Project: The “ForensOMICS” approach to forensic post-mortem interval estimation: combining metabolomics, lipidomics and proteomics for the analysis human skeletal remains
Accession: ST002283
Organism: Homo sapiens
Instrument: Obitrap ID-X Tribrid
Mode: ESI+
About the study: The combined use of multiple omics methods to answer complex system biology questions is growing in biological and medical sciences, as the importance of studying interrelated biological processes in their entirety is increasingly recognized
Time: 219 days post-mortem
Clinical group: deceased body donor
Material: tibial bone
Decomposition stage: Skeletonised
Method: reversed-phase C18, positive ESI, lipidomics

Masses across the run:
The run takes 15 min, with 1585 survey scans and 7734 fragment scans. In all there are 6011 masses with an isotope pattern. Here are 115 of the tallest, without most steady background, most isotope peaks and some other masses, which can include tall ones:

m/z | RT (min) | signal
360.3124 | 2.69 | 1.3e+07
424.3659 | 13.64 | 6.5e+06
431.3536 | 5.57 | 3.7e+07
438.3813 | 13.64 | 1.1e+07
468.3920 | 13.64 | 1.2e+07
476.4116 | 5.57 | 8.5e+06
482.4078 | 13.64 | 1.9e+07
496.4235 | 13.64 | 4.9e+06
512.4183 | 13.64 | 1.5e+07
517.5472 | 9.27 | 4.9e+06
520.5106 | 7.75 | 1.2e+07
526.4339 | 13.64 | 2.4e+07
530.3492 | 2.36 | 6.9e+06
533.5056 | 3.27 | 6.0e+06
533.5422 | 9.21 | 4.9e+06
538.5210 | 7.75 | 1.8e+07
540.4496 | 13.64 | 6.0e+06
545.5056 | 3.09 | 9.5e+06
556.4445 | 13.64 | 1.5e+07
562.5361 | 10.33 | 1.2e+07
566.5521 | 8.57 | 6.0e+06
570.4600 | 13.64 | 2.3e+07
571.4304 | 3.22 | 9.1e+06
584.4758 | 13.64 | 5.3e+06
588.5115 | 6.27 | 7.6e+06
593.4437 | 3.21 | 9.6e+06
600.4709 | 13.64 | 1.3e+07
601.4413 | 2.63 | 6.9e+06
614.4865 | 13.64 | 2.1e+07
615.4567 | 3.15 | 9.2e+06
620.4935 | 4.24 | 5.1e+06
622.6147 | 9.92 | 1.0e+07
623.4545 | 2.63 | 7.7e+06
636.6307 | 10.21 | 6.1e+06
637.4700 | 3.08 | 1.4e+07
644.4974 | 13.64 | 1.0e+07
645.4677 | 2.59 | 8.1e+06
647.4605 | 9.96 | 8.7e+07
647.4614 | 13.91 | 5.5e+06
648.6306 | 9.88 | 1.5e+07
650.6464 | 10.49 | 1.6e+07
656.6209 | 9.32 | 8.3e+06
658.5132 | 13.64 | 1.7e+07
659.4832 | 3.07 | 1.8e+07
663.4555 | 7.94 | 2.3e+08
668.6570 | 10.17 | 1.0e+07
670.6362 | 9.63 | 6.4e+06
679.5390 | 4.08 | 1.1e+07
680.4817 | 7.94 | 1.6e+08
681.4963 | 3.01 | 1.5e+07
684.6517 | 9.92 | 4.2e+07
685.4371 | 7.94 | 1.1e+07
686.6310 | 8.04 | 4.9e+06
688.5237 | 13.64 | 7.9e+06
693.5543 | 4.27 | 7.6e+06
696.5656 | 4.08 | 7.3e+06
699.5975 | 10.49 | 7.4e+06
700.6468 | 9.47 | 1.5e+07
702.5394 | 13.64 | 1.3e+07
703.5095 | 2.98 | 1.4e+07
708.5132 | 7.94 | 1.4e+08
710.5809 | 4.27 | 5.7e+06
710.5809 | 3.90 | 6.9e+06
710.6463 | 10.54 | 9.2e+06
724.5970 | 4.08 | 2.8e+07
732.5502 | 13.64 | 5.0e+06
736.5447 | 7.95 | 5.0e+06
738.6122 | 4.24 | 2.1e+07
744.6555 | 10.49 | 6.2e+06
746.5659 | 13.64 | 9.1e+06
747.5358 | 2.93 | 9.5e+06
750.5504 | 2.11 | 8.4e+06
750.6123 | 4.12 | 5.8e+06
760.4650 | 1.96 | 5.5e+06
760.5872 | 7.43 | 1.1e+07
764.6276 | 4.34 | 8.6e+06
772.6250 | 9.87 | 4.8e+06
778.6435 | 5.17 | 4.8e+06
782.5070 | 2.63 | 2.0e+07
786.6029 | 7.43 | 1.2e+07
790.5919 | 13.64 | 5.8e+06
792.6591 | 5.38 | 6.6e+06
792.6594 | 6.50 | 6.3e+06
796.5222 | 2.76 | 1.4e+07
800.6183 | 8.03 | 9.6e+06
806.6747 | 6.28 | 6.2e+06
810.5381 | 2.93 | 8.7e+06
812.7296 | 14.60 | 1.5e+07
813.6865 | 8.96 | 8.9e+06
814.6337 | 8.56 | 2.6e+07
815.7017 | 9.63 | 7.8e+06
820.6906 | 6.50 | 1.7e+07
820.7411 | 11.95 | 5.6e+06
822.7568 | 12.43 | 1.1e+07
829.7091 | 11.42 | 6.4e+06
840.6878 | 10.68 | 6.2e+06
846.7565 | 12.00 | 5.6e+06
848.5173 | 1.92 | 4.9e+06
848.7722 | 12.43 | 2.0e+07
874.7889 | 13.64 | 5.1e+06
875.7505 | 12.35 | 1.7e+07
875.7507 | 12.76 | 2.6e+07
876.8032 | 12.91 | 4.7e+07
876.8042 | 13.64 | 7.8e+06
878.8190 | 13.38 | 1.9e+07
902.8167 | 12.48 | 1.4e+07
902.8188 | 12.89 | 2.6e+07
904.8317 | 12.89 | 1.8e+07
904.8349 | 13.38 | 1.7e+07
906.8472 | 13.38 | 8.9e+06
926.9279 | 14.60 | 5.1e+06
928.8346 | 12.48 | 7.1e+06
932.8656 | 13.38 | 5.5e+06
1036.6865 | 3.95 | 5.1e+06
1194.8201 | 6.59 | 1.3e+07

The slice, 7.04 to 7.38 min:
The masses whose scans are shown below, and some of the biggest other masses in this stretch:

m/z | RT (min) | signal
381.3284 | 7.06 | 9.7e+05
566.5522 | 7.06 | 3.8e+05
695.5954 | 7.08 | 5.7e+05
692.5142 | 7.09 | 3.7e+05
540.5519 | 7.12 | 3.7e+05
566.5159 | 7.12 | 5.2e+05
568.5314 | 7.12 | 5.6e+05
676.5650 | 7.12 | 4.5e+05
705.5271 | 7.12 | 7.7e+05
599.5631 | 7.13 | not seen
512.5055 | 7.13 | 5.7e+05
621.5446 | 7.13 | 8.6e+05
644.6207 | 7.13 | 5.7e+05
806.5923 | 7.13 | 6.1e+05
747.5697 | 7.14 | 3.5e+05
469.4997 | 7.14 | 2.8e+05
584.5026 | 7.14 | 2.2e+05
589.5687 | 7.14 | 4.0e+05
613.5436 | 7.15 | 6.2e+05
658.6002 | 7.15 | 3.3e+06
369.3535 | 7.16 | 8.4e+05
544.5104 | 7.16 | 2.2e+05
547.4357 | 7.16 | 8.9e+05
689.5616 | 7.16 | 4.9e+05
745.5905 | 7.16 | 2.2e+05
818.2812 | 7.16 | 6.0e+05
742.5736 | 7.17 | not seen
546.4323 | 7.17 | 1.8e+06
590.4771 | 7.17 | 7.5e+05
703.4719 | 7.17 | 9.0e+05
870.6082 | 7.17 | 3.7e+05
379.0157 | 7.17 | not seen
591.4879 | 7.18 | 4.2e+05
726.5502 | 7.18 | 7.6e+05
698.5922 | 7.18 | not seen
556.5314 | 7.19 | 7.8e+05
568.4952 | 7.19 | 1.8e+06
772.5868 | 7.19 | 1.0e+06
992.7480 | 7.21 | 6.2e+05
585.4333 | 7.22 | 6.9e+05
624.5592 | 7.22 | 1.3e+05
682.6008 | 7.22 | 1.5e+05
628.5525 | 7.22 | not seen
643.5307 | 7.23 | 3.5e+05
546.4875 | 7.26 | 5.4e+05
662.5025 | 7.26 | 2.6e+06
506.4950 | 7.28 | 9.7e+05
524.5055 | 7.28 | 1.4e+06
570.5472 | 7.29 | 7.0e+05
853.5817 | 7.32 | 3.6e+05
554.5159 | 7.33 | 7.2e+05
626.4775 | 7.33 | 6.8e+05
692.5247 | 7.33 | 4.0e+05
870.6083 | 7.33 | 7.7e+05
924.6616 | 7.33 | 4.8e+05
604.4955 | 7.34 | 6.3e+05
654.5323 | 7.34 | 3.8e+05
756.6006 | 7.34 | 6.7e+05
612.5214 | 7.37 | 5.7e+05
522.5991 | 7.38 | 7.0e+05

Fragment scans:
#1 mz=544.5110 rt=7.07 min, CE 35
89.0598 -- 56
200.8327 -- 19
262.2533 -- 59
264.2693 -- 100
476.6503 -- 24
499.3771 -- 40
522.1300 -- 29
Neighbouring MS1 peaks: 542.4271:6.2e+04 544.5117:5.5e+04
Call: Ion formula probably C36H66NO2+. A better scan would help confirm this.
Fragment ions:
262.2533 = C18H32N+
264.2693 = C18H34N+

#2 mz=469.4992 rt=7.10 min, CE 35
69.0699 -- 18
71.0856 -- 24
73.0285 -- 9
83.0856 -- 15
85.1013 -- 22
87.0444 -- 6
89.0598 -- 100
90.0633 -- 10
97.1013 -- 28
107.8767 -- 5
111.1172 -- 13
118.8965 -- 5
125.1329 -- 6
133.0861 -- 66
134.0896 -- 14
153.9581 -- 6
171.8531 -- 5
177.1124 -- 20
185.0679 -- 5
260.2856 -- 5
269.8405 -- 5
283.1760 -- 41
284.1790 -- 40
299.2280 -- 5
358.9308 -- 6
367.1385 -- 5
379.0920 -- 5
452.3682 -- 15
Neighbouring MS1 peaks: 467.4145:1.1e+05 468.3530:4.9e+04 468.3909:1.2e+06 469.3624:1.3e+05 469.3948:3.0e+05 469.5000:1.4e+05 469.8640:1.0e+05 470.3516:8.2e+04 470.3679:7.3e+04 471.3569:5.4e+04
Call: Ion C31H65O2+, likely [M+H]+ of C31H64O2; structure open. Likely class: Fatty Acyls. A better scan would help confirm this. The spectrum may be mixed.
Candidates for C31H64O2 [M+H]+, with the chance of each:
0.06 hentriacontane-1,16-diol, CCCCCCCCCCCCCCCC(O)CCCCCCCCCCCCCCCO
0.05 OCCCCCCCCCCCCCCCCCCCCCCCCCCCCCCCO (in silico)
0.89 none of these
Fragment ions:
69.0699 = C5H9+
71.0856 = C5H11+
83.0856 = C6H11+
85.1013 = C6H13+
97.1013 = C7H13+
111.1172 = C8H15+
125.1329 = C9H17+

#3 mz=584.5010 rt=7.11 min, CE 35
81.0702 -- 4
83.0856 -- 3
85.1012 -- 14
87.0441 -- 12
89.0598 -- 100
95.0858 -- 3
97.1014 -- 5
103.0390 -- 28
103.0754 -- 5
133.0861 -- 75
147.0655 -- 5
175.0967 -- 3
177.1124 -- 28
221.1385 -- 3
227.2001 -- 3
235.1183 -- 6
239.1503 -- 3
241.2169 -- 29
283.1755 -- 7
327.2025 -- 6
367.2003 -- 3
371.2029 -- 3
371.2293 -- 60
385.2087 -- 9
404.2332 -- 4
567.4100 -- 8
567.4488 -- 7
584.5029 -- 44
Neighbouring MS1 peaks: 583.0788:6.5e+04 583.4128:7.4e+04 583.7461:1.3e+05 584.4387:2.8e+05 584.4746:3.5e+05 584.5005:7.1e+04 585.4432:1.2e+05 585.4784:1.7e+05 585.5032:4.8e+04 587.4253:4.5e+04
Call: Tentatively the lipid Cer 36:3;O2 (C36H67NO3, [M+Na]+). Another ion of the same compound would help confirm this. The spectrum may be mixed.
Fragment ions:
81.0702 = C6H9+
85.1012 = C6H13+
87.0441 = C4H7O2+
97.1014 = C7H13+
103.0390 = C4H7O3+
103.0754 = C5H11O2+
241.2169 = C15H29O2+
584.5029 = precursor

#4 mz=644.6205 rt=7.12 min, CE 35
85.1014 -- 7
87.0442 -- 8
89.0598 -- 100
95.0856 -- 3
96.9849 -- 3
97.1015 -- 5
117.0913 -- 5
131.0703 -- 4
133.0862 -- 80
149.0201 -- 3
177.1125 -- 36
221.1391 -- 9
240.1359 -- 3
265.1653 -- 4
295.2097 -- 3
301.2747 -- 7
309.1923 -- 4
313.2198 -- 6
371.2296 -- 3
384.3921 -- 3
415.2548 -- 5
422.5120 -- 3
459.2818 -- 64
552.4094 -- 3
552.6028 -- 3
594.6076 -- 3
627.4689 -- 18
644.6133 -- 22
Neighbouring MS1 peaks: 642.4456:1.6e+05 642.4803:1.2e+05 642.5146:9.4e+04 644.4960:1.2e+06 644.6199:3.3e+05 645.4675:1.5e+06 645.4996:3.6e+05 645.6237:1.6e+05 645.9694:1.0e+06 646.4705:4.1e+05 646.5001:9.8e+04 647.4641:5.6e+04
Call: Small ions: 117.0913 C6H13O2+, 97.1015 C7H13+, 89.0598 C4H9O2+, 87.0442 C4H7O2+, 85.1014 C6H13+. Possible markers: 89.0598 (polyethylene glycol unit). No confident formula. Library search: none. The spectrum may be mixed.

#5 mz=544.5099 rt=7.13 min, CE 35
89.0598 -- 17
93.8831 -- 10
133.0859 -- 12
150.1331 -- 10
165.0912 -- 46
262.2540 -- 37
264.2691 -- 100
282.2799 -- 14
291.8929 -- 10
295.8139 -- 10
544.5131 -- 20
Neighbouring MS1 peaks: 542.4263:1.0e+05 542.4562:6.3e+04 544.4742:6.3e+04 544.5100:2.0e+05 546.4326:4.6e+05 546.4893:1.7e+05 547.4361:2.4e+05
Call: Ion formula probably C36H66NO2+. A better scan would help confirm this.
Fragment ions:
165.0912 = C10H13O2+
262.2540 = C18H32N+
264.2691 = C18H34N+
282.2799 = C18H36NO+
544.5131 = precursor

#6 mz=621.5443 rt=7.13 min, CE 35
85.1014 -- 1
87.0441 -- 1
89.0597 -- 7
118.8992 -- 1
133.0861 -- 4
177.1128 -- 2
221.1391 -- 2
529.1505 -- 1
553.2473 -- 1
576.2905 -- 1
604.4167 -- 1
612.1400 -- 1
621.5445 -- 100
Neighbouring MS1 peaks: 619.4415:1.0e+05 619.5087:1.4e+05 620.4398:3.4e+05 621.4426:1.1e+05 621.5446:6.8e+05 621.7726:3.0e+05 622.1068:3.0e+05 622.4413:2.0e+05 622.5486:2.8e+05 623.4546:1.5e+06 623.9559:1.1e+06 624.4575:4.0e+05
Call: Ion formula probably C37H74NaO5+. The spectrum may be mixed.
Fragment ions:
85.1014 = C6H13+
87.0441 = C4H7O2+
621.5445 = precursor

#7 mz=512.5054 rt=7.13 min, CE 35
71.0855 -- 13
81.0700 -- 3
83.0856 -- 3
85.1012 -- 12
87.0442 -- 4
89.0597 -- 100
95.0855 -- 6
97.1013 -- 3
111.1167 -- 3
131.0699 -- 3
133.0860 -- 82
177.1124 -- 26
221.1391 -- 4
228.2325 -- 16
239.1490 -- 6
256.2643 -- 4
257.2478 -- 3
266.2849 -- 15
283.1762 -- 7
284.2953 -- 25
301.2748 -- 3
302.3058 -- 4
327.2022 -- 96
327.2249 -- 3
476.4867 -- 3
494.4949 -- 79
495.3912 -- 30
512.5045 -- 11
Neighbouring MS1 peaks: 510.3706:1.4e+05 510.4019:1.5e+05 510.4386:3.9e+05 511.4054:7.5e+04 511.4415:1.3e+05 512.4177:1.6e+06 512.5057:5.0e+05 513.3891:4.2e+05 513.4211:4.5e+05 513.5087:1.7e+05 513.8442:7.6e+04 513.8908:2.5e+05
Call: Ion C32H66NO3+, likely [M+H]+ of C32H65NO3; structure open. The spectrum may be mixed.
Fragment ions:
71.0855 = C5H11+
85.1012 = C6H13+
95.0855 = C7H11+
228.2325 = C14H30NO+
256.2643 = C16H34NO+
266.2849 = C18H36N+
284.2953 = C18H38NO+
302.3058 = C18H40NO2+
494.4949 = C32H64NO2+
512.5045 = precursor

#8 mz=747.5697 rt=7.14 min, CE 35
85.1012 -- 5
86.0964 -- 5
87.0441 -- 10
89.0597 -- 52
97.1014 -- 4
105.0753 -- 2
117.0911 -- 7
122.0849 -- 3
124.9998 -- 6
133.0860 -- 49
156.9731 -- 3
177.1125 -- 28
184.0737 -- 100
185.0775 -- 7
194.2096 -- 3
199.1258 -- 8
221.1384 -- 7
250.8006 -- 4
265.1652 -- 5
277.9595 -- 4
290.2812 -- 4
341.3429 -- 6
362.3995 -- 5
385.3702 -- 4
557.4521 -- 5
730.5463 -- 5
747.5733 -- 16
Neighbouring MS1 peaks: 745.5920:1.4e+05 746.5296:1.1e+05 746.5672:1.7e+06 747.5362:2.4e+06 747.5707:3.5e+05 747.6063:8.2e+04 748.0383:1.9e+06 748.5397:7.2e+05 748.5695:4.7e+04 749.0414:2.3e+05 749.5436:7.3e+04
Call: Small ions: 117.0911 C6H13O2+, 89.0597 C4H9O2+, 87.0441 C4H7O2+, 85.1012 C6H13+. Possible markers: 89.0597 (polyethylene glycol unit). No confident formula. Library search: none. The spectrum may be mixed.

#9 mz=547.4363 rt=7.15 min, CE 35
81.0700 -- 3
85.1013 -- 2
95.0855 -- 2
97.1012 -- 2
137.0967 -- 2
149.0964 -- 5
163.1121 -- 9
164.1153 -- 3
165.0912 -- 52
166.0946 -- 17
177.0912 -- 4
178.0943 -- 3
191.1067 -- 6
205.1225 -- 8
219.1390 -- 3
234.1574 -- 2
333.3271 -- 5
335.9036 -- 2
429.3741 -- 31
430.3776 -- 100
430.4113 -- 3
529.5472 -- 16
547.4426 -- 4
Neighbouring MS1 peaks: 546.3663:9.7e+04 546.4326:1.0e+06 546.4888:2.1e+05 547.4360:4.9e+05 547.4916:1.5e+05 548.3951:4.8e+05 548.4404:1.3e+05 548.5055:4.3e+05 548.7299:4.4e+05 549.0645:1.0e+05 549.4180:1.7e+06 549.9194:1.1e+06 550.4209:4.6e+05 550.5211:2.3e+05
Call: Small ions: 165.0912 C10H13O2+, 163.1121 C11H15O+, 149.0964 C10H13O+. No confident formula. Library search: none.

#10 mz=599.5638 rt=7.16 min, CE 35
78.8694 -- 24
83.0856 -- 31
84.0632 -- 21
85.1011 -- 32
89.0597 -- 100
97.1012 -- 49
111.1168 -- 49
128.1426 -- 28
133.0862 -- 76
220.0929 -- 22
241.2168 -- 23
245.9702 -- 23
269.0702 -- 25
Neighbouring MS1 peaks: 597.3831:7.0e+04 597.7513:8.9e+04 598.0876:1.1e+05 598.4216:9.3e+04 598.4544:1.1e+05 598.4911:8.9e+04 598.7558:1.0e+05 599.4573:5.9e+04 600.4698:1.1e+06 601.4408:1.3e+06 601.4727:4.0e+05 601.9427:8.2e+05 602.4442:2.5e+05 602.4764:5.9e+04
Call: Small ions: 111.1168 C8H15+, 97.1012 C7H13+, 89.0597 C4H9O2+, 85.1011 C6H13+, 83.0856 C6H11+. Possible markers: 89.0597 (polyethylene glycol unit). No confident formula. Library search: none.

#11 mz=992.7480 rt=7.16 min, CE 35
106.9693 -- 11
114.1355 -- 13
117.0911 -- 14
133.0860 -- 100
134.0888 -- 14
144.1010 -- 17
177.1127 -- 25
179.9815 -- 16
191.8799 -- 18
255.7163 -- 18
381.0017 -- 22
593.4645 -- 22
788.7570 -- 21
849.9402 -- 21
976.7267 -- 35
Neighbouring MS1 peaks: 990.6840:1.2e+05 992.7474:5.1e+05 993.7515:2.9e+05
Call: Small ions: 117.0911 C6H13O2+. No confident formula. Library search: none.

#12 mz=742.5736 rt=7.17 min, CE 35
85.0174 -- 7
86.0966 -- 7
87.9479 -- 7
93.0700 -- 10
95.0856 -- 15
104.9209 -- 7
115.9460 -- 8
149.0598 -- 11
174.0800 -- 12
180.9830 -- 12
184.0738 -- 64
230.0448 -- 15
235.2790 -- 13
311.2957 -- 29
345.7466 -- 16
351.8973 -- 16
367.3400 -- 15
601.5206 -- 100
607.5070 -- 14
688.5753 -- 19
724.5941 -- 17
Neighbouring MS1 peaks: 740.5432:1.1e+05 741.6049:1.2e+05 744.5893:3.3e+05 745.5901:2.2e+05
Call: Tentatively the lipid PE O-35:0 (C40H82NO7P, [M+Na]+).
Fragment ions:
86.0966 = C5H12N+
93.0700 = C7H9+
95.0856 = C7H11+
149.0598 = C9H9O2+
311.2957 = C20H39O2+
601.5206 = C39H69O4+

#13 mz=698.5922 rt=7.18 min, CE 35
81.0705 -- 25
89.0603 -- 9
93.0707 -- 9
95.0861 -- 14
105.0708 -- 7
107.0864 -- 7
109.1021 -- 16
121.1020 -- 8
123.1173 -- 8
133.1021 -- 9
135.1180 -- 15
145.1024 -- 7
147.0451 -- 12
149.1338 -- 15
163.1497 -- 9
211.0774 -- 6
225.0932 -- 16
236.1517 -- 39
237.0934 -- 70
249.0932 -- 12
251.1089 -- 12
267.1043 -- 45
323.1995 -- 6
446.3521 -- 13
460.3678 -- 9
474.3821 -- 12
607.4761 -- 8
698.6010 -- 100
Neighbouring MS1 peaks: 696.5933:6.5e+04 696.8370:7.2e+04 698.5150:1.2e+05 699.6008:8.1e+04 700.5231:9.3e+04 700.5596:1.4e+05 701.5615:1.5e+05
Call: Small ions: 123.1173 C9H15+, 95.0861 C7H11+, 89.0603 C4H9O2+, 81.0705 C6H9+. No confident formula. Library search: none.

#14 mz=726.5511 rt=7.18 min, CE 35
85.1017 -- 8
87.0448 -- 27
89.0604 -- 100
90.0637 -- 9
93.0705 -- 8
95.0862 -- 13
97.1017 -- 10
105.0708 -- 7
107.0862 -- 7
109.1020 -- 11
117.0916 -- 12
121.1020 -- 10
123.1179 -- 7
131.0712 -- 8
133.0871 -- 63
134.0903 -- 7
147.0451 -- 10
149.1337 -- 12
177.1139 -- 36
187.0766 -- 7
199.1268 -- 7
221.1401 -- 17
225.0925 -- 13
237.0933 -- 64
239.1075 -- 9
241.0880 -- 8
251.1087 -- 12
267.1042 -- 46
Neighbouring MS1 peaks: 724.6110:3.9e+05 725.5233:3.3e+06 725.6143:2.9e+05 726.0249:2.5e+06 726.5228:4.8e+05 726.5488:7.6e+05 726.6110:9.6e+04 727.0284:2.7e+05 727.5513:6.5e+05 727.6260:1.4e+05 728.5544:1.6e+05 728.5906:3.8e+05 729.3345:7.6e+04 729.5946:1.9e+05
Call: Small ions: 117.0916 C6H13O2+, 107.0862 C8H11+, 97.1017 C7H13+, 95.0862 C7H11+, 93.0705 C7H9+, 85.1017 C6H13+. No confident formula. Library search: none. The spectrum may be mixed.

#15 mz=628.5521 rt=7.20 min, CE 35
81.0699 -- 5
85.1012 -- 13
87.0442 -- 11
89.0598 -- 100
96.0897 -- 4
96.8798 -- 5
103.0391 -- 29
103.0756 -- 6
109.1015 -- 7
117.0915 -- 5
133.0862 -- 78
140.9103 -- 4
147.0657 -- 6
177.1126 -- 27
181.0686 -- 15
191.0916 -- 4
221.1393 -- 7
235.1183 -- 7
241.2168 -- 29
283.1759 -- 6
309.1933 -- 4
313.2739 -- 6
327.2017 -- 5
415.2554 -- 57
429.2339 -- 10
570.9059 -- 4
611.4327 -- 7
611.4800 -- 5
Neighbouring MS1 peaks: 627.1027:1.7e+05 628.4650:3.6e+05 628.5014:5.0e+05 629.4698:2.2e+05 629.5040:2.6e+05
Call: Ion formula probably C37H74NO6+.
Fragment ions:
81.0699 = C6H9+
85.1012 = C6H13+
87.0442 = C4H7O2+
103.0391 = C4H7O3+
103.0756 = C5H11O2+
109.1015 = C8H13+
117.0915 = C6H13O2+
147.0657 = C6H11O4+
191.0916 = C8H15O5+
235.1183 = C10H19O6+
241.2168 = C15H29O2+
313.2739 = C19H37O3+

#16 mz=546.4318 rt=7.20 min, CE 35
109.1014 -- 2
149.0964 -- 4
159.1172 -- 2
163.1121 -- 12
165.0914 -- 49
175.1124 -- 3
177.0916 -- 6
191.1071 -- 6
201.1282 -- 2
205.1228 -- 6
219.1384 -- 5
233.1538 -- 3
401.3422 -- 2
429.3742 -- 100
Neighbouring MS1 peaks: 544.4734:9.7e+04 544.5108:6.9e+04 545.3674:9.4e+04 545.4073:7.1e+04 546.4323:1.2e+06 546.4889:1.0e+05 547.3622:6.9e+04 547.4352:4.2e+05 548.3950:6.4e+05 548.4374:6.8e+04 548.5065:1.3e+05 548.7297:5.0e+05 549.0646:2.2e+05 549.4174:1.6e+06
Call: Ion formula probably C37H56NO2+.
Fragment ions:
163.1121 = C11H15O+
165.0914 = C10H13O2+
177.0916 = C11H13O2+
191.1071 = C12H15O2+
205.1228 = C13H17O2+
219.1384 = C14H19O2+
429.3742 = C29H49O2+

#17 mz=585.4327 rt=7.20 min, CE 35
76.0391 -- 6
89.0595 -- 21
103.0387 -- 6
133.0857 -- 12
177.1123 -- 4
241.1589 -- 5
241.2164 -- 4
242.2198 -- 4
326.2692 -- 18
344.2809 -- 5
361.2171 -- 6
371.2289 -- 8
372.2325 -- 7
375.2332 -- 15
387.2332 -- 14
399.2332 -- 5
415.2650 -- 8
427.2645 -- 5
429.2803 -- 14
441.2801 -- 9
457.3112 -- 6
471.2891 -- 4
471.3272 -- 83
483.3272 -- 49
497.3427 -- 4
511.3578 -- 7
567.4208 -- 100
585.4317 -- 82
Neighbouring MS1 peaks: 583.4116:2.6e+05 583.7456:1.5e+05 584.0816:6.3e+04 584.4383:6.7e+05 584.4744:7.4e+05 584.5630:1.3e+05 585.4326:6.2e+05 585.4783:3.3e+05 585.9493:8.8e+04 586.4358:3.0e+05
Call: Precursor loses H2O to 567.4208. Small ions: 103.0387 C4H7O3+, 89.0595 C4H9O2+, 76.0391 C2H6NO2+. Possible markers: 89.0595 (polyethylene glycol unit). No confident formula. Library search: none.

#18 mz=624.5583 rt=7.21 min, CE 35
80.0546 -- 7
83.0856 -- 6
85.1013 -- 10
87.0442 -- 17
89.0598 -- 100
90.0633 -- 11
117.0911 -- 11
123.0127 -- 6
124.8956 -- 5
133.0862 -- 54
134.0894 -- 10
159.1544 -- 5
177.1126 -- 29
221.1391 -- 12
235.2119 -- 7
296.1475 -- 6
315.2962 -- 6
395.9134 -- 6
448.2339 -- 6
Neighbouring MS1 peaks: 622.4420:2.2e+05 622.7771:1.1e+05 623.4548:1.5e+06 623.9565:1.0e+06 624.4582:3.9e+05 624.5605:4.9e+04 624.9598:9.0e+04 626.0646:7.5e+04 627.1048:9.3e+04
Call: Small ions: 117.0911 C6H13O2+, 89.0598 C4H9O2+, 87.0442 C4H7O2+, 85.1013 C6H13+, 83.0856 C6H11+. Possible markers: 89.0598 (polyethylene glycol unit). No confident formula. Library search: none. The spectrum may be mixed.

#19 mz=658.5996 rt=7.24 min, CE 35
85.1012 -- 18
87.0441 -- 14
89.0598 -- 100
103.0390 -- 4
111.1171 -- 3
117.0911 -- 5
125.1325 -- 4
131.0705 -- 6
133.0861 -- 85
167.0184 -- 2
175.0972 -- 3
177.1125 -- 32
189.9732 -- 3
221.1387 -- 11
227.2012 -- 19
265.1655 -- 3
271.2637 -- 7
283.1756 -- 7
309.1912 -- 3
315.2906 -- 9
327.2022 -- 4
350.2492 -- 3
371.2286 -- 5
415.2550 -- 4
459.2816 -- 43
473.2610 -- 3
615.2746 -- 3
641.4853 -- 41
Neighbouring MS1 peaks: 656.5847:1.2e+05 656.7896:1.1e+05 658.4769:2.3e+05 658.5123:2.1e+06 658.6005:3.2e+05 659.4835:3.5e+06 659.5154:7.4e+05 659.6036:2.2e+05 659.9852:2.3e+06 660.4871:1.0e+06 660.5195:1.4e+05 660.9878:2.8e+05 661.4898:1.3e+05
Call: Small ions: 131.0705 C6H11O3+, 117.0911 C6H13O2+, 89.0598 C4H9O2+, 87.0441 C4H7O2+, 85.1012 C6H13+. Possible markers: 89.0598 (polyethylene glycol unit). No confident formula. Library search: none. The spectrum may be mixed.

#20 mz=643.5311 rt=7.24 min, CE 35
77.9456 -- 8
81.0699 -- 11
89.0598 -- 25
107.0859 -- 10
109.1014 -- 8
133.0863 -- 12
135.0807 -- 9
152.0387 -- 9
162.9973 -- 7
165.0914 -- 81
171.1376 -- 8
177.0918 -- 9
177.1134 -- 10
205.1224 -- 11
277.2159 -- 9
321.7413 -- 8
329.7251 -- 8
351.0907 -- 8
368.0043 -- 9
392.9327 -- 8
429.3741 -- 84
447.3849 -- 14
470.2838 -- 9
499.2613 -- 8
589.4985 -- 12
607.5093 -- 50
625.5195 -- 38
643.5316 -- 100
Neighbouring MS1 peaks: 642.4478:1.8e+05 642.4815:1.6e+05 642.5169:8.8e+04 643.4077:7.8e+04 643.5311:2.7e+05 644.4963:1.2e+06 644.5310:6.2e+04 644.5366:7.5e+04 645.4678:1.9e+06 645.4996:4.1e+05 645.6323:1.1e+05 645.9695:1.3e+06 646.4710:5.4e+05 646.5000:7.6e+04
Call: Ion C41H71O5+, likely [M+H]+ of C41H70O5; structure open.
Fragment ions:
81.0699 = C6H9+
107.0859 = C8H11+
109.1014 = C8H13+
135.0807 = C9H11O+
165.0914 = C10H13O2+
171.1376 = C10H19O2+
177.0918 = C11H13O2+
205.1224 = C13H17O2+
277.2159 = C18H29O2+
429.3741 = C29H49O2+
447.3849 = C29H51O3+
589.4985 = C41H65O2+
607.5093 = C41H67O3+
625.5195 = C41H69O4+
643.5316 = precursor

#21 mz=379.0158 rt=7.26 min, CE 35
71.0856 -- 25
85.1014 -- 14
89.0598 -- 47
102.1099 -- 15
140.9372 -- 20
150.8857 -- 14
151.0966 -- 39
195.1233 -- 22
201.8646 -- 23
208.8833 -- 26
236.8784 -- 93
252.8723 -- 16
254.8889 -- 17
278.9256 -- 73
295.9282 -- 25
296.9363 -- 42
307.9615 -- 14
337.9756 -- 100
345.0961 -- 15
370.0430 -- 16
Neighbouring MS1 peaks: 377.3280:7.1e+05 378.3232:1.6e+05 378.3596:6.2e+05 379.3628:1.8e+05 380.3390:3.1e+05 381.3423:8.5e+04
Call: Reads as inorganic or metal-containing ion.

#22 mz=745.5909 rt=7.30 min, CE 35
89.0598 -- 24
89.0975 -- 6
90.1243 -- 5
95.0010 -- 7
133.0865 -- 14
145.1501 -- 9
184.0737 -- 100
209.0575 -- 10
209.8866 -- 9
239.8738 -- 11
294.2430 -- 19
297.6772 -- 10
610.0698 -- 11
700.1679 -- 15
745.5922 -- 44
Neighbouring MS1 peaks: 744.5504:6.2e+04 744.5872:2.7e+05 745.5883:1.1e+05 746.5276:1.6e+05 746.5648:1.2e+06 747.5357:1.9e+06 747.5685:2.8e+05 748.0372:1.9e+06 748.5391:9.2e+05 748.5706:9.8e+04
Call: Small ions: 89.0598 C4H9O2+. Possible markers: 89.0598 (polyethylene glycol unit). No confident formula. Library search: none.

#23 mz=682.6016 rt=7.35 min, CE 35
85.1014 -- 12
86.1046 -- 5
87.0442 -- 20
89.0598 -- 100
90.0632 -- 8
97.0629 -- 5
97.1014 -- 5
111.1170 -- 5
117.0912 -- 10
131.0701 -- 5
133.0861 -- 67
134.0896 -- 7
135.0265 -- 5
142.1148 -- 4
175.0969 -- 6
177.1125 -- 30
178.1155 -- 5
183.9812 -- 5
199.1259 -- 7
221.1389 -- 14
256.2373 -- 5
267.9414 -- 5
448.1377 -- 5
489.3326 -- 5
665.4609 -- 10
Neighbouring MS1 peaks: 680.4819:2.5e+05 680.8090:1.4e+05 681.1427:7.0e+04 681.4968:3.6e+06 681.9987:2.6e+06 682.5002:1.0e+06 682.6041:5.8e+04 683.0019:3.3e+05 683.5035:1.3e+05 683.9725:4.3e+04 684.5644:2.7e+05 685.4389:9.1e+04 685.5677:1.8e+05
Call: Ion formula probably C41H80NO6+. The spectrum may be mixed.
Fragment ions:
85.1014 = C6H13+
87.0442 = C4H7O2+
97.1014 = C7H13+
111.1170 = C8H15+
117.0912 = C6H13O2+
131.0701 = C6H11O3+
175.0969 = C8H15O4+

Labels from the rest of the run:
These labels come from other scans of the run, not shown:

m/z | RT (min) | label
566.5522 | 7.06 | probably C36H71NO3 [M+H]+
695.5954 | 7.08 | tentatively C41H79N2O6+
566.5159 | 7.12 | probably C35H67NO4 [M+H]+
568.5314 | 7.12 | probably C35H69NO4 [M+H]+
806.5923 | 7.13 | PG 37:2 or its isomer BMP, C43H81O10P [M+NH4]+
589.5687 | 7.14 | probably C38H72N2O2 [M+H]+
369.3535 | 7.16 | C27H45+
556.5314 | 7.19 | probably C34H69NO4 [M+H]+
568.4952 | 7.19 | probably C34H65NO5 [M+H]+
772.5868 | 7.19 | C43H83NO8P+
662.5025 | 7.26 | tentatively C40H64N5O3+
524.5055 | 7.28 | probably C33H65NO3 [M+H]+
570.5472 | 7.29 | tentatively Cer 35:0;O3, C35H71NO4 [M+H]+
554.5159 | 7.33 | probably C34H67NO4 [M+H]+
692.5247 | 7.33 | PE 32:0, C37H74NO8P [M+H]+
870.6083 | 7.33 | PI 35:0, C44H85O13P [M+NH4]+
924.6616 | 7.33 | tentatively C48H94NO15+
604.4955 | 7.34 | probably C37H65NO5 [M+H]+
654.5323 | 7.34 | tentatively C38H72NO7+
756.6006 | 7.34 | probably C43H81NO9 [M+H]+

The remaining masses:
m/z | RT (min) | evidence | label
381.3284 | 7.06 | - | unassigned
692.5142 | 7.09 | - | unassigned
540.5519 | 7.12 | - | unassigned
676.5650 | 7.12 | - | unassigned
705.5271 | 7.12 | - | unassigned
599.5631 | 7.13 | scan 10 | unassigned
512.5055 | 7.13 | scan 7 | probably C32H65NO3 [M+H]+ (the spectrum may be mixed)
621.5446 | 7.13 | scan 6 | tentatively C37H74NaO5+ (the spectrum may be mixed)
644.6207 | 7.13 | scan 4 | unassigned
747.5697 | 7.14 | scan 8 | unassigned
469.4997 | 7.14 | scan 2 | probably C31H64O2 [M+H]+ (the spectrum may be mixed)
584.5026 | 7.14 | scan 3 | tentatively Cer 36:3;O2, C36H67NO3 [M+Na]+ (the spectrum may be mixed)
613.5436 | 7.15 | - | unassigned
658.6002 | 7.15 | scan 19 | unassigned
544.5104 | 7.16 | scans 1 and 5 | tentatively C36H66NO2+
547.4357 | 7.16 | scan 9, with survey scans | probably an isotope peak of 546.4323
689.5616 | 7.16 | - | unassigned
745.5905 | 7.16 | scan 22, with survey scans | probably an isotope peak of 744.5881
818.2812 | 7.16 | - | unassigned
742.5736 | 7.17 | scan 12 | tentatively PE O-35:0, C40H82NO7P [M+Na]+ (not in the survey scan, so doubtful)
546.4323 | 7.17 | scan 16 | tentatively C37H56NO2+
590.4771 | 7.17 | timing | probably [M+Na]+ of the molecule that gives 568.4952 (C34H65NO5)
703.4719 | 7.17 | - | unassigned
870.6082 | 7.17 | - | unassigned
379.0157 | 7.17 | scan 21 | probably an inorganic or metal-containing ion (not in the survey scan, so doubtful)
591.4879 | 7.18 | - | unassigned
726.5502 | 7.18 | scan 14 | unassigned
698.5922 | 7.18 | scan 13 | unassigned
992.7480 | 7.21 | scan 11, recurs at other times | unassigned (perhaps background, or a peak's tail)
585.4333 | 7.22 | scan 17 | unassigned
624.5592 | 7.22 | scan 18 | unassigned
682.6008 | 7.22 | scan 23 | tentatively C41H80NO6+ (the spectrum may be mixed)
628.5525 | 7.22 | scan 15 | tentatively C37H74NO6+ (not in the survey scan, so doubtful)
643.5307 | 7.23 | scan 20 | probably C41H70O5 [M+H]+
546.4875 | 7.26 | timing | probably [M+Na]+ of the molecule that gives 524.5055 (C33H65NO3)
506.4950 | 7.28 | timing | probably [M+H-H2O]+ of the molecule that gives 524.5055 (C33H65NO3)
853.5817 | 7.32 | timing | probably [M+H]+ of the molecule that gives 870.6083 (PI 35:0)
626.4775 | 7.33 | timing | probably [M+Na]+ of the molecule that gives 604.4955 (C37H65NO5)
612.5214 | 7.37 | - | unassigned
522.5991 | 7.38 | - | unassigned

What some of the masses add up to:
- At 7.19 min, 2 masses probably come from one molecule, C34H65NO5: 568.4952 [M+H]+ and 590.4771 [M+Na]+.
- At 7.28 min, 3 masses probably come from one molecule, C33H65NO3: 524.5055 [M+H]+, 546.4875 [M+Na]+ and 506.4950 [M+H-H2O]+.
- At 7.33 min, 2 masses probably come from one molecule, PI 35:0 (C44H85O13P): 870.6083 [M+NH4]+ and 853.5817 [M+H]+.
- At 7.34 min, 2 masses probably come from one molecule, C37H65NO5: 604.4955 [M+H]+ and 626.4775 [M+Na]+.